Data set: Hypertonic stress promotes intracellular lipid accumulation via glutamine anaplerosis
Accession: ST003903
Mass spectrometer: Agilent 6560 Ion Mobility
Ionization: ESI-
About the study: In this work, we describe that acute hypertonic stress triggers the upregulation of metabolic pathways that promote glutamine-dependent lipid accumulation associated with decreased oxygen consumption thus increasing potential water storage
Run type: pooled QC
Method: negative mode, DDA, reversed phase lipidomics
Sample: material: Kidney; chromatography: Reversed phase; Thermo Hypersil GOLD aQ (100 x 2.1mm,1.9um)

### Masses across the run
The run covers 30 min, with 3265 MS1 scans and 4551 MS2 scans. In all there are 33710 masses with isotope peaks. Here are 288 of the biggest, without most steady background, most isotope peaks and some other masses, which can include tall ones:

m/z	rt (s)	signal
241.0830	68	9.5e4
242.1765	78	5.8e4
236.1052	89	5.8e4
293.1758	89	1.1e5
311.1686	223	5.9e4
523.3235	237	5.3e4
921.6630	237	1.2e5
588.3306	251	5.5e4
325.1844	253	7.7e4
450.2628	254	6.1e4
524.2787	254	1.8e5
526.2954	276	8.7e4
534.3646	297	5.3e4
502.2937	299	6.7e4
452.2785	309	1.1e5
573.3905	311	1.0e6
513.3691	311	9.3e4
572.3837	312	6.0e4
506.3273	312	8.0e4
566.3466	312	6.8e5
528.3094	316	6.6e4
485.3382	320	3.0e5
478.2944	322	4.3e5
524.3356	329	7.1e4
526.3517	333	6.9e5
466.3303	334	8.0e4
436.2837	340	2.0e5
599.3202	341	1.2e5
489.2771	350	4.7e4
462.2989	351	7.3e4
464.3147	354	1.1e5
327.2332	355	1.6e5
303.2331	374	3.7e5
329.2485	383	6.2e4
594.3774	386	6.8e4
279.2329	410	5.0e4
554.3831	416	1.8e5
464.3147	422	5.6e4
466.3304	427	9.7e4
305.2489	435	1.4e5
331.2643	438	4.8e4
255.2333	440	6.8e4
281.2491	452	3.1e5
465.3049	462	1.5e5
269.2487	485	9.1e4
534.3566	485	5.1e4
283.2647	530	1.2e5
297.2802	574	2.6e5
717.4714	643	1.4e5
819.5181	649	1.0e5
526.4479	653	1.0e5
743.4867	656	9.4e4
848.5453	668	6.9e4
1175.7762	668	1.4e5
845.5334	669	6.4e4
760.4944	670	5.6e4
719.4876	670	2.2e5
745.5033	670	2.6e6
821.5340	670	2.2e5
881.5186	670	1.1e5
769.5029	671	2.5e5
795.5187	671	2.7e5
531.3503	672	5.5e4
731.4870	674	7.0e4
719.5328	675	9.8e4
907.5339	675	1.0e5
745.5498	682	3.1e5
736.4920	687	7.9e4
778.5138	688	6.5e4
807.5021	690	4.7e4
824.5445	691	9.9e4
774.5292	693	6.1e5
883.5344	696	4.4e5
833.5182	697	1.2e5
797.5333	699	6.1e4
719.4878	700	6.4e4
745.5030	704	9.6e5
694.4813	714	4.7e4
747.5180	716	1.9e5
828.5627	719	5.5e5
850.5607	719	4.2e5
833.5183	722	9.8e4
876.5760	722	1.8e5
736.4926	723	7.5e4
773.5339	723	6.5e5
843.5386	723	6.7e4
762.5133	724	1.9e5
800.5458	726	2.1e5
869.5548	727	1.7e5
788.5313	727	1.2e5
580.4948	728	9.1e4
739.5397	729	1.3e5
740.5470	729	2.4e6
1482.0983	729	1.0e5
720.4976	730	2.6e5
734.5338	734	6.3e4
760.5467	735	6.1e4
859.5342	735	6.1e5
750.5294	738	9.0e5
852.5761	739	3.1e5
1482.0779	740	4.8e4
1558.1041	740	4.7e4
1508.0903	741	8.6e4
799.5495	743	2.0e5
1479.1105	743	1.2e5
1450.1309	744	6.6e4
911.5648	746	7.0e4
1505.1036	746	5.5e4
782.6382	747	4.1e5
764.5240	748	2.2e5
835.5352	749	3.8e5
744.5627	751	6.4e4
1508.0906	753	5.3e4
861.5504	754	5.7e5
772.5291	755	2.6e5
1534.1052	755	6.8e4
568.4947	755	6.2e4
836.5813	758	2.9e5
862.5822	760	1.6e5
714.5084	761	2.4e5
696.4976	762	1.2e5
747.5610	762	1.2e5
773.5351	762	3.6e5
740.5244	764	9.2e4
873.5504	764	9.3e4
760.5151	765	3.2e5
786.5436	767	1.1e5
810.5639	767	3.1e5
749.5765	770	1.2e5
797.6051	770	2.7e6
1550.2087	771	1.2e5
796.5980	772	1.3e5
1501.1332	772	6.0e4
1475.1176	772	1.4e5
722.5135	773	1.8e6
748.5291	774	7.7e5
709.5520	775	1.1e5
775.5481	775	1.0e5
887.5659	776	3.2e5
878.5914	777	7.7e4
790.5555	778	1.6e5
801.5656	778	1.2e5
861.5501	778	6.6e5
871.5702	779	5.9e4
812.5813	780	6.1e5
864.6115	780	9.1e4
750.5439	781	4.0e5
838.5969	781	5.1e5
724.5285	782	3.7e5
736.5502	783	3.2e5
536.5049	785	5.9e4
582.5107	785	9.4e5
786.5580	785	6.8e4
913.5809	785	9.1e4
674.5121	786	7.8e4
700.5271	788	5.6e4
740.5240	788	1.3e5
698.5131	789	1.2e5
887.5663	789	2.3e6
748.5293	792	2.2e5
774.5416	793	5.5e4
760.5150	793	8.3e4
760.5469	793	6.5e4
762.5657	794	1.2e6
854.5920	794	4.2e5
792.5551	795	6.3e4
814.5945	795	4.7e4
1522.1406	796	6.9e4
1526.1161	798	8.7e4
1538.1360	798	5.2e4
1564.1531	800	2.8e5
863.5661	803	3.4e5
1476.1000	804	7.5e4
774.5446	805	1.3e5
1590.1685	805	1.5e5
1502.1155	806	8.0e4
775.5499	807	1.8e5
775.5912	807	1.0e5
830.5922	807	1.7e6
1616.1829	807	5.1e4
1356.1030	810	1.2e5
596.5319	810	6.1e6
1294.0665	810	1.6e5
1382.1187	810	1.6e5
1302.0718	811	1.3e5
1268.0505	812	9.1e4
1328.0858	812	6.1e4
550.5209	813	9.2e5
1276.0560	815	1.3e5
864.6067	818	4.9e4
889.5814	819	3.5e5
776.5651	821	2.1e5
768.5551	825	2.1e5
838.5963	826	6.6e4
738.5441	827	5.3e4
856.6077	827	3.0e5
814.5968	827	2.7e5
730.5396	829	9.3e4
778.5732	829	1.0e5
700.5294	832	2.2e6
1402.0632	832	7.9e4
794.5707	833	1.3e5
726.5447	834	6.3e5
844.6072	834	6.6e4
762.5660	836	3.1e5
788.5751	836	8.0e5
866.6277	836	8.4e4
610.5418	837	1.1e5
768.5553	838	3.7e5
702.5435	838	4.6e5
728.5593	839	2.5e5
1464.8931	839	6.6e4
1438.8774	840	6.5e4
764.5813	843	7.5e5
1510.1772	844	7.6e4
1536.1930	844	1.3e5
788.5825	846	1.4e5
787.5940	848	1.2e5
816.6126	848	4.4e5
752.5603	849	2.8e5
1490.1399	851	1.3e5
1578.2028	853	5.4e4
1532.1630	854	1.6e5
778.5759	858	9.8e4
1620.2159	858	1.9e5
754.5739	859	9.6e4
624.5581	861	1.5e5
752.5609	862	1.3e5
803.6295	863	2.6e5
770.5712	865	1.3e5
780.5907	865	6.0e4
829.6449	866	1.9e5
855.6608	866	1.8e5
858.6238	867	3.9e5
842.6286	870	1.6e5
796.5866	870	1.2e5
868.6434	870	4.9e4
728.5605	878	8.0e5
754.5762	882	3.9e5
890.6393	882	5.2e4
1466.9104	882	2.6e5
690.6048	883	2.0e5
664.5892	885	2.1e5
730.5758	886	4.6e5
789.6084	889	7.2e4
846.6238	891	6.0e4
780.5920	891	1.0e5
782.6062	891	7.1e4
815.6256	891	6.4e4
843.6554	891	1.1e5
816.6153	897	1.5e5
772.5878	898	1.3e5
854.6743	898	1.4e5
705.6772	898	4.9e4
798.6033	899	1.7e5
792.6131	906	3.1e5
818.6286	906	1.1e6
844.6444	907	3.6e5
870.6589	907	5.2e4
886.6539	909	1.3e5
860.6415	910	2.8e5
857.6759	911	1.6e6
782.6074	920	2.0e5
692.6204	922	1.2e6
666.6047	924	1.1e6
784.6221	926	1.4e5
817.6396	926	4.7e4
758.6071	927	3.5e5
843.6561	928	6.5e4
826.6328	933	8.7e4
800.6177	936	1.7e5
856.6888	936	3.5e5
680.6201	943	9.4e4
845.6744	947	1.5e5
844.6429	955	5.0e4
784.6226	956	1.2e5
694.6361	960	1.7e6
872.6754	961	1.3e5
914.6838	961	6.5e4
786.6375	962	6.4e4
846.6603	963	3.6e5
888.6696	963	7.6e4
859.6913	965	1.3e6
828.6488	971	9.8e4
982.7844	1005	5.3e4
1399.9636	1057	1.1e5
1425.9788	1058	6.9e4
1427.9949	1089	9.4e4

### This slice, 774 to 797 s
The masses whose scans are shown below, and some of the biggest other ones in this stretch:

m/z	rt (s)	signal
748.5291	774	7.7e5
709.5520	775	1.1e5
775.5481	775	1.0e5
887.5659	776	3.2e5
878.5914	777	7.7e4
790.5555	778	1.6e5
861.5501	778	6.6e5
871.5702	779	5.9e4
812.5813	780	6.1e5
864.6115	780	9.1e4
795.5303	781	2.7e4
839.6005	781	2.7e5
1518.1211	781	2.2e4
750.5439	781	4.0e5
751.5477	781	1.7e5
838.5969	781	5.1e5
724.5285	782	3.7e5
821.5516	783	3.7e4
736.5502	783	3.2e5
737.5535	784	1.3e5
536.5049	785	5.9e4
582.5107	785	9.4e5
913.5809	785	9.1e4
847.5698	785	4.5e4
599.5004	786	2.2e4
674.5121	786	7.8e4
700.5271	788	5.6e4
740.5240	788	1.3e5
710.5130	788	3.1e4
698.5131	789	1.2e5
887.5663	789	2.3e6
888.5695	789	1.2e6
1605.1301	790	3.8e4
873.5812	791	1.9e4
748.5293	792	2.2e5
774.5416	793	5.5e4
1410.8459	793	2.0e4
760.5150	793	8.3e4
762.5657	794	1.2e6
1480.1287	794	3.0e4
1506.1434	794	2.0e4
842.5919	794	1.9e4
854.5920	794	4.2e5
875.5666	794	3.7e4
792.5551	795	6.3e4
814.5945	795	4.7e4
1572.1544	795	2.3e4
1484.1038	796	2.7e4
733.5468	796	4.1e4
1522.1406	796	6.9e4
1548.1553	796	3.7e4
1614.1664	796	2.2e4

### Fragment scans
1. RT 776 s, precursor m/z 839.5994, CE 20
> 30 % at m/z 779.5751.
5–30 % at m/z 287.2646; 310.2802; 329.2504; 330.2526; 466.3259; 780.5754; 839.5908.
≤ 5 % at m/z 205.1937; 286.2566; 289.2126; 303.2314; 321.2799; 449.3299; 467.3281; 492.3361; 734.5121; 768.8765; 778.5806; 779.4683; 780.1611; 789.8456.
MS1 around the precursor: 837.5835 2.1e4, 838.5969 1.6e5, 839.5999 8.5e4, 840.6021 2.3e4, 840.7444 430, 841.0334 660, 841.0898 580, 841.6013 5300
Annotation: Ion formula C47H85NO9P-; adduct and structure open. The selected precursor is its M+1 isotope peak.

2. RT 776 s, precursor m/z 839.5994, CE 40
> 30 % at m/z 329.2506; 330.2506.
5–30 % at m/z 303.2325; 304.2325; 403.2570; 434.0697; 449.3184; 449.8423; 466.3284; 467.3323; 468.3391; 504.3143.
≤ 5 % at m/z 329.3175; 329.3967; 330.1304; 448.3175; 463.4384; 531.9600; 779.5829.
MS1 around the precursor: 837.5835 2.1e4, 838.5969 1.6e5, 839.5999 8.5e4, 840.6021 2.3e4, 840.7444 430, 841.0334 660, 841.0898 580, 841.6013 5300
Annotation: Ion formula C47H85NO9P-; adduct and structure open. The selected precursor is its M+1 isotope peak.

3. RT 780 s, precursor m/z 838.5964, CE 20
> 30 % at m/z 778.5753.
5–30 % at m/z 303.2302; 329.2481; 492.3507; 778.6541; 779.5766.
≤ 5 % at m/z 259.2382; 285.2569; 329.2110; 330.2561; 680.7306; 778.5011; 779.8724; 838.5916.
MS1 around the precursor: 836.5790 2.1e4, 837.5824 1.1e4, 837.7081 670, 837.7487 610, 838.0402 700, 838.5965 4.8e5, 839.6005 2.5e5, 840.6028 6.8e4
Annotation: Likely formula C46H84NO7P ([M+HCOO]-, ion C47H85NO9P-). Estimated probability 0.95. Likely class: Glycerophospholipids.
Annotated peaks:
m/z 329.2481 C22H33O2-
m/z 778.5753 C45H81NO7P- (loss of C2H4O2)
m/z 838.5916 precursor

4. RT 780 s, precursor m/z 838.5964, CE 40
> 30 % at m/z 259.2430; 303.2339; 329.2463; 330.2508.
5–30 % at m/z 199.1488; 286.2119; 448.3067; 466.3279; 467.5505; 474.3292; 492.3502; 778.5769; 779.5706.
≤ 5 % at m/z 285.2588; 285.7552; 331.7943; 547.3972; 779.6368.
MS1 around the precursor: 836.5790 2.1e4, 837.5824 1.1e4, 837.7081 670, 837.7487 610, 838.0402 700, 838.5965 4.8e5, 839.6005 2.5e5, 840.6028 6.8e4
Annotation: Ion formula C47H85NO9P-; adduct and structure open. This scan alone may not settle the call.

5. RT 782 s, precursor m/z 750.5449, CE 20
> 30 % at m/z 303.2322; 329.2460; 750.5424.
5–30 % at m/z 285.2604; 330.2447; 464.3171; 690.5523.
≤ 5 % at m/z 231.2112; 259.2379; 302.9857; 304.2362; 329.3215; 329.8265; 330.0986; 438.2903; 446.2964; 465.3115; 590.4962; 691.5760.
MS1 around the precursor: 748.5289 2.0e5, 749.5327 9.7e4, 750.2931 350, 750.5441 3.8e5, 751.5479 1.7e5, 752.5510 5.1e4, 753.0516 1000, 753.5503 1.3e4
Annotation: Likely formula C43H78NO7P ([M-H]-, ion C43H77NO7P-).

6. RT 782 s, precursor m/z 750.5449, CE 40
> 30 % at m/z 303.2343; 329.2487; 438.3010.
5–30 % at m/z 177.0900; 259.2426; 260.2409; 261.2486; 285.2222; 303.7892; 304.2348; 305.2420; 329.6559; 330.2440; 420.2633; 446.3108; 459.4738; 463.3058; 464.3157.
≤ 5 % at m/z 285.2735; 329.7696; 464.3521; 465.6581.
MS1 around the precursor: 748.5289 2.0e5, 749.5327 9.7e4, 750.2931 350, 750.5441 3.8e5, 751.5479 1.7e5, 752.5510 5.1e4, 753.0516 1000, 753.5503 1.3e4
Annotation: Ion formula C43H77NO7P-; adduct and structure open. This scan alone may not settle the call.

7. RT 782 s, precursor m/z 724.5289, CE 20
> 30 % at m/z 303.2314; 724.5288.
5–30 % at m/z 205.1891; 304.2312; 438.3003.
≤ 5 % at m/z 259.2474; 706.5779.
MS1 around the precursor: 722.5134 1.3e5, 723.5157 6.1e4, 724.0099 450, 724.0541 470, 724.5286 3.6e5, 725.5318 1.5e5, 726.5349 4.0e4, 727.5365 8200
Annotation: Likely formula C41H76NO7P ([M-H]-, ion C41H75NO7P-). Estimated probability 0.98. Likely class: Glycerophospholipids.
Annotated peaks:
m/z 303.2314 C20H31O2-
m/z 724.5288 precursor

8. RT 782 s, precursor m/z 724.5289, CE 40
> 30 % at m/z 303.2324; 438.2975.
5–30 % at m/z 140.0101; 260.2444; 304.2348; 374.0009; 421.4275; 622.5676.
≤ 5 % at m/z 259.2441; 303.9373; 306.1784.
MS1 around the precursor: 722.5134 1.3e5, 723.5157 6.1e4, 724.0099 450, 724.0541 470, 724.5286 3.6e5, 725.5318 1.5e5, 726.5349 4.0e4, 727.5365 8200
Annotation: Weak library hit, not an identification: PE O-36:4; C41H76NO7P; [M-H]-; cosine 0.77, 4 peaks.

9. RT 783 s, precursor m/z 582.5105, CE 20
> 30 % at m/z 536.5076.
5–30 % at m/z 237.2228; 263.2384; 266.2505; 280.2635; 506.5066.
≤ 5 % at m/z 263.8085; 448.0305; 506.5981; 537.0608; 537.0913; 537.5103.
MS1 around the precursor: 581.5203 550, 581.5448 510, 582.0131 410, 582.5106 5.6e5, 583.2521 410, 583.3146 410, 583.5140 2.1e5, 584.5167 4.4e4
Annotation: Ion formula probably C35H68NO5-. This ion alone may not settle the call.

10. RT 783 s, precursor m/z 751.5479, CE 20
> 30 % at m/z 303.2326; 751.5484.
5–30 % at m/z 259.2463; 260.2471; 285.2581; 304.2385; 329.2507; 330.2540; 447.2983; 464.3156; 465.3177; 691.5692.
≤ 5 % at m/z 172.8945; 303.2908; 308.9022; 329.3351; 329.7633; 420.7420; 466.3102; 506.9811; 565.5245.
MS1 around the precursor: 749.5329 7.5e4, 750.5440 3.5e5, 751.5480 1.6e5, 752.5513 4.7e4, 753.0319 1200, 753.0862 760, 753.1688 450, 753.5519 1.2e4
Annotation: Ion formula C43H77NO7P-; adduct and structure open. The selected precursor is its M+1 isotope peak.

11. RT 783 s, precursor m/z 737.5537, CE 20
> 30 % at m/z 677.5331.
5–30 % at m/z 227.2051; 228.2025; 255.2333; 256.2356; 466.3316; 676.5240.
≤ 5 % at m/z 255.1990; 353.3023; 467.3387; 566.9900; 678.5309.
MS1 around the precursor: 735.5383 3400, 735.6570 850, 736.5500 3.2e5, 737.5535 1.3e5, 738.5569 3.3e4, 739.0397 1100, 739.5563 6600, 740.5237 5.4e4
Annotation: A weak lead: PC O-30:0, C38H78NO7P, [M+HCOO]-. The selected precursor is its M+1 isotope peak. Estimated probability 0.66.

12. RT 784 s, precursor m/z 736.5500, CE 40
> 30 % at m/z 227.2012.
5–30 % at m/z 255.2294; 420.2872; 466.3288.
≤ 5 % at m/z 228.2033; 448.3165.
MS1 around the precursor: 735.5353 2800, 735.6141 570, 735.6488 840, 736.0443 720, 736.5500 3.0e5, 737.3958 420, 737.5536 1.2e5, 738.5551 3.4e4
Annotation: A weak lead: PC O-30:0, C38H78NO7P, [M+HCOO]-. Estimated probability 0.67.
Annotated peaks:
m/z 227.2012 C14H27O2-
m/z 420.2872 C21H43NO5P-
m/z 466.3288 C23H49NO6P-

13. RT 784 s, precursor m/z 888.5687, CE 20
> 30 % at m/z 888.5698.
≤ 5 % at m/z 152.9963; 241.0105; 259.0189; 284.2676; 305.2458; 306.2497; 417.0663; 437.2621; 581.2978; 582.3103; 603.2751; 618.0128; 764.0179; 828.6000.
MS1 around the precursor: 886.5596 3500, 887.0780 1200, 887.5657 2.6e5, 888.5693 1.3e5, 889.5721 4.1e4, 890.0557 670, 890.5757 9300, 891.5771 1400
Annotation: Ion formula C47H84O13P-; adduct and structure open. The selected precursor is its M+1 isotope peak.

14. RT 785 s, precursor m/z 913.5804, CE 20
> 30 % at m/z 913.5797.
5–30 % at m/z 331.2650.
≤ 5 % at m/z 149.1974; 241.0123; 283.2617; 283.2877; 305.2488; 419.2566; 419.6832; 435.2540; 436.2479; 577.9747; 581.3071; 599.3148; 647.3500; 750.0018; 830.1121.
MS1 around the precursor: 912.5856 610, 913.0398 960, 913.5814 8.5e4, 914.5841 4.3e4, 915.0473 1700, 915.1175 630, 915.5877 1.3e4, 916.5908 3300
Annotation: phosphatidylinositol; PI 18:0_22:4; C49H87O13P; [M-H]-.
Annotated peaks:
m/z 305.2488 C20H33O2-
m/z 435.2540 C28H35O4-
m/z 581.3071 C27H50O11P-
m/z 913.5797 precursor

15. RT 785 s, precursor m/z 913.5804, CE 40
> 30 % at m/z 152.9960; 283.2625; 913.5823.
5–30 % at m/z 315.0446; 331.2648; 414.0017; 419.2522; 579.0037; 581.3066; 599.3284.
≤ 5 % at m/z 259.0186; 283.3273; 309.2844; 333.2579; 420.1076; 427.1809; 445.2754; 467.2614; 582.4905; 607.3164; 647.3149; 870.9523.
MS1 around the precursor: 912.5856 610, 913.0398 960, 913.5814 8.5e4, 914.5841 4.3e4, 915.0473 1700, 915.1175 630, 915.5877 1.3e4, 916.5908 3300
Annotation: Likely formula C49H87O13P ([M-H]-, ion C49H86O13P-). Estimated probability 0.99. Likely class: Glycerophospholipids.
Annotated peaks:
m/z 152.9960 C3H6O5P-
m/z 283.2625 C18H35O2-
m/z 333.2579 C25H33-
m/z 581.3066 C27H50O11P-
m/z 913.5823 precursor

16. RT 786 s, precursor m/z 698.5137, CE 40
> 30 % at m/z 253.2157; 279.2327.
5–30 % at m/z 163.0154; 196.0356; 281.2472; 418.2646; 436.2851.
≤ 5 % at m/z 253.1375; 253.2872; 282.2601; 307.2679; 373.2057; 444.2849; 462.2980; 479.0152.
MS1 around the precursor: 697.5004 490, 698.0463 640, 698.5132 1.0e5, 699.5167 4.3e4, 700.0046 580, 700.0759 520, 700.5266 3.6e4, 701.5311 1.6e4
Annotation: Likely formula C39H74NO7P ([M-H]-, ion C39H73NO7P-). Estimated probability 0.95. Likely class: Glycerophospholipids.
Annotated peaks:
m/z 163.0154 C5H8O4P-
m/z 253.2157 C16H29O2-
m/z 279.2327 C18H31O2-
m/z 281.2472 C18H33O2-

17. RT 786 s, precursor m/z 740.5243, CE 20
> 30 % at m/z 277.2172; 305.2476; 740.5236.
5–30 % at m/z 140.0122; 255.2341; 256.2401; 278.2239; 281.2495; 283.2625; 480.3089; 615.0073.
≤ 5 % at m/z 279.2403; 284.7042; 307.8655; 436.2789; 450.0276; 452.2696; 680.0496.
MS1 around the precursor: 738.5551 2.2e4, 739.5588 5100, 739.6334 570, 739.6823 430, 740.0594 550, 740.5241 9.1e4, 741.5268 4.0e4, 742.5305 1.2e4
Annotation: Lipid: PE 18:0_18:3 (C41H76NO8P, [M-H]-).
Annotated peaks:
m/z 140.0122 C2H7NO4P-
m/z 277.2172 C18H29O2-
m/z 283.2625 C18H35O2-
m/z 305.2476 C20H33O2-
m/z 480.3089 C23H47NO7P-
m/z 740.5236 precursor

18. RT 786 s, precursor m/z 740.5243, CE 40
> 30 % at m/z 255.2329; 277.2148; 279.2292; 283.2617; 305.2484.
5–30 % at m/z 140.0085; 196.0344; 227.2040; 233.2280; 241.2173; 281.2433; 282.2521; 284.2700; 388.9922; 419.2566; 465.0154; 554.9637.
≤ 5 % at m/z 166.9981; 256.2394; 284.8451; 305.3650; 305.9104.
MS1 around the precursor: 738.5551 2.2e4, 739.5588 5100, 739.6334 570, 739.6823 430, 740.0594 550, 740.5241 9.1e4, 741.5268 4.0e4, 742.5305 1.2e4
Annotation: Ion formula probably C41H75NO8P-. This ion alone may not settle the call.

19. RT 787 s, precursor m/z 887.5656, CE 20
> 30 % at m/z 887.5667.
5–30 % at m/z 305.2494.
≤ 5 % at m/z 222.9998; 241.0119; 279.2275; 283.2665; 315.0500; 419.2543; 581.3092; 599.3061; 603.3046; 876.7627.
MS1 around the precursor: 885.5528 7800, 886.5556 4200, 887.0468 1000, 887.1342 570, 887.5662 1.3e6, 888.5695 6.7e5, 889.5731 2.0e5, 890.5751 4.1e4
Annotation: Ion formula C47H84O13P-; adduct and structure open. Estimated probability 1.00. Likely class: Glycerophospholipids.
Annotated peaks:
m/z 222.9998 C6H8O7P-
m/z 241.0119 C6H10O8P-
m/z 315.0500 C16H11O7-
m/z 419.2543 C21H40O6P-
m/z 581.3092 C27H50O11P-
m/z 887.5667 precursor

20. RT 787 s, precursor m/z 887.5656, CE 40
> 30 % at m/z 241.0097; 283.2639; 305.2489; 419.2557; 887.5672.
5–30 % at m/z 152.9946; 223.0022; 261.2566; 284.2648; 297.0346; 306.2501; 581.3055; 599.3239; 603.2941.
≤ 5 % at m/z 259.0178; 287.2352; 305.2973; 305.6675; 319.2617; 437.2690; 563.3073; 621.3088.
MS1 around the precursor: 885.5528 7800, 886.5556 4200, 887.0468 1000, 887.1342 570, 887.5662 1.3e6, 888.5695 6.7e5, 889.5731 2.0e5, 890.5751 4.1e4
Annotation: Lipid: PI 18:0_20:3 (C47H85O13P, [M-H]-).
Annotated peaks:
m/z 152.9946 C3H6O5P-
m/z 283.2639 C18H35O2-
m/z 419.2557 C21H40O6P-
m/z 603.2941 C29H48O11P-
m/z 887.5672 precursor

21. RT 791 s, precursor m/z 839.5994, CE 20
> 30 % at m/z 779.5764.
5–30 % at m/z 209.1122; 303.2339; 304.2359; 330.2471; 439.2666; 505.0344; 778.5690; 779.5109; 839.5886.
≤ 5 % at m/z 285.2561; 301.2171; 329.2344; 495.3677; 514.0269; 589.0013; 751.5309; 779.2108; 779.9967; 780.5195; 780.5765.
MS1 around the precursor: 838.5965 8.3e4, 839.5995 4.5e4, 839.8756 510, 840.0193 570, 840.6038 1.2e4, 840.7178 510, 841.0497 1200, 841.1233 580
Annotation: Ion formula probably C47H85NO9P-. The selected precursor is its M+1 isotope peak.

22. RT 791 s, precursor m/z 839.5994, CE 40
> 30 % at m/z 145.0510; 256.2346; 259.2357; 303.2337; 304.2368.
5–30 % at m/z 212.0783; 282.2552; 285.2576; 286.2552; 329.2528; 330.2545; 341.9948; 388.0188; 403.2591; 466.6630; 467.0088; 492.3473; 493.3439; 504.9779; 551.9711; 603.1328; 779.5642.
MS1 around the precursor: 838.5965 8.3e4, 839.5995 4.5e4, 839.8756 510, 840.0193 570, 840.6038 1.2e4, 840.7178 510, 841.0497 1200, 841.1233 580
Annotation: Ion formula probably C47H85NO9P-. The selected precursor is its M+1 isotope peak.

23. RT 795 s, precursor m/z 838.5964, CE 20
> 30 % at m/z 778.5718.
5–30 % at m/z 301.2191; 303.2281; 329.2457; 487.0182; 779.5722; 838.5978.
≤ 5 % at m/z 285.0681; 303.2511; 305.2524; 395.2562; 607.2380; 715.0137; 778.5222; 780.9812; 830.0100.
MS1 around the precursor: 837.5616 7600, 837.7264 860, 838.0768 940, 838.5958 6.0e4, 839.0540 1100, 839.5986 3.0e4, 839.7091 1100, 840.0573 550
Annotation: Probably PC O-38:5, C46H84NO7P, as [M+HCOO]-. This scan alone may not settle the call. Estimated probability 0.71.
Annotated peaks:
m/z 395.2562 C19H40O6P-
m/z 778.5718 C45H81NO7P- (loss of C2H4O2)
m/z 838.5978 precursor

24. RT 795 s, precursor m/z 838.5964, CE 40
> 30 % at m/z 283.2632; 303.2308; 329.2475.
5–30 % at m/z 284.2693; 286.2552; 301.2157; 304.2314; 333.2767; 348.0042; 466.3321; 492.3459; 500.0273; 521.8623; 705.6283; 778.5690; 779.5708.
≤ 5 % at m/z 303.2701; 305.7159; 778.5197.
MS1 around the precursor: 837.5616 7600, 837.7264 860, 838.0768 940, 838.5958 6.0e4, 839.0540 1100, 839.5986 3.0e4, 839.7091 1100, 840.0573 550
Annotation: Probably PC O-38:5, C46H84NO7P, as [M+HCOO]-.

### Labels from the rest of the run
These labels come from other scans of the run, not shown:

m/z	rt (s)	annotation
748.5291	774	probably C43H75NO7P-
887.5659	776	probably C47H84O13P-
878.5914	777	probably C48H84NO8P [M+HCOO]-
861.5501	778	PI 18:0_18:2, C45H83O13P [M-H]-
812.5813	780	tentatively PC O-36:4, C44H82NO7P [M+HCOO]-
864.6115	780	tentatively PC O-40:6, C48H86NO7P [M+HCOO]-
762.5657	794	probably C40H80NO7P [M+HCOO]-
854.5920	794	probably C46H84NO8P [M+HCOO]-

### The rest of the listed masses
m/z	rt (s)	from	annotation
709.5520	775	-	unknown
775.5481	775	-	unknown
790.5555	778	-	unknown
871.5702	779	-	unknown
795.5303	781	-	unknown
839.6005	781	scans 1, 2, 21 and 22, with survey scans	probably an isotope peak of 838.5969
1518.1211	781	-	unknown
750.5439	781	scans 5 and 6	probably C43H78NO7P [M-H]-
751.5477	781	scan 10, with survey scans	probably an isotope peak of 750.5439
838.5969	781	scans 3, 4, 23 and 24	likely PC O-38:5, C46H84NO7P [M+HCOO]-
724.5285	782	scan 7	probably C41H76NO7P [M-H]-
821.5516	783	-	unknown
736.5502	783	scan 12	tentatively PC O-30:0, C38H78NO7P [M+HCOO]-
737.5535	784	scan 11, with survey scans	probably an isotope peak of 736.5502
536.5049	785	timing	probably [M-H]- of the molecule that gives 582.5107 (tentatively C34H67NO3)
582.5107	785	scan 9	tentatively C35H68NO5-, which with 536.5049 and 599.5004 fits [M+HCOO]- of C34H67NO3
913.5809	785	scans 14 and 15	PI 18:0_22:4, C49H87O13P [M-H]-
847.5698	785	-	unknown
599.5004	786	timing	probably [M+NO3]- of the molecule that gives 582.5107 (tentatively C34H67NO3)
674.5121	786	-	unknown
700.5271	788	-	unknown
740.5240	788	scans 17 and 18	PE 18:0_18:3, C41H76NO8P [M-H]-
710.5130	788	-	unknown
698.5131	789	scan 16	probably C39H74NO7P [M-H]-
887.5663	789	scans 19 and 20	PI 18:0_20:3, C47H85O13P [M-H]-
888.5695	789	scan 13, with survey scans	probably an isotope peak of 887.5663
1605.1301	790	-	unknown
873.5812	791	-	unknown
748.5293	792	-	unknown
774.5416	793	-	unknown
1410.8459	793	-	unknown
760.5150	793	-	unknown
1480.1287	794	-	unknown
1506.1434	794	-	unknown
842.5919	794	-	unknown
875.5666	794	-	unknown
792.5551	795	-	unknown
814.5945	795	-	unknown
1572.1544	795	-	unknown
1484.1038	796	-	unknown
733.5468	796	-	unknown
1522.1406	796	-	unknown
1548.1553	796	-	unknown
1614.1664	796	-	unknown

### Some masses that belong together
- At 785 s, 3 masses probably come from one molecule, C34H67NO3: 582.5107 [M+HCOO]-, 536.5049 [M-H]- and 599.5004 [M+NO3]-.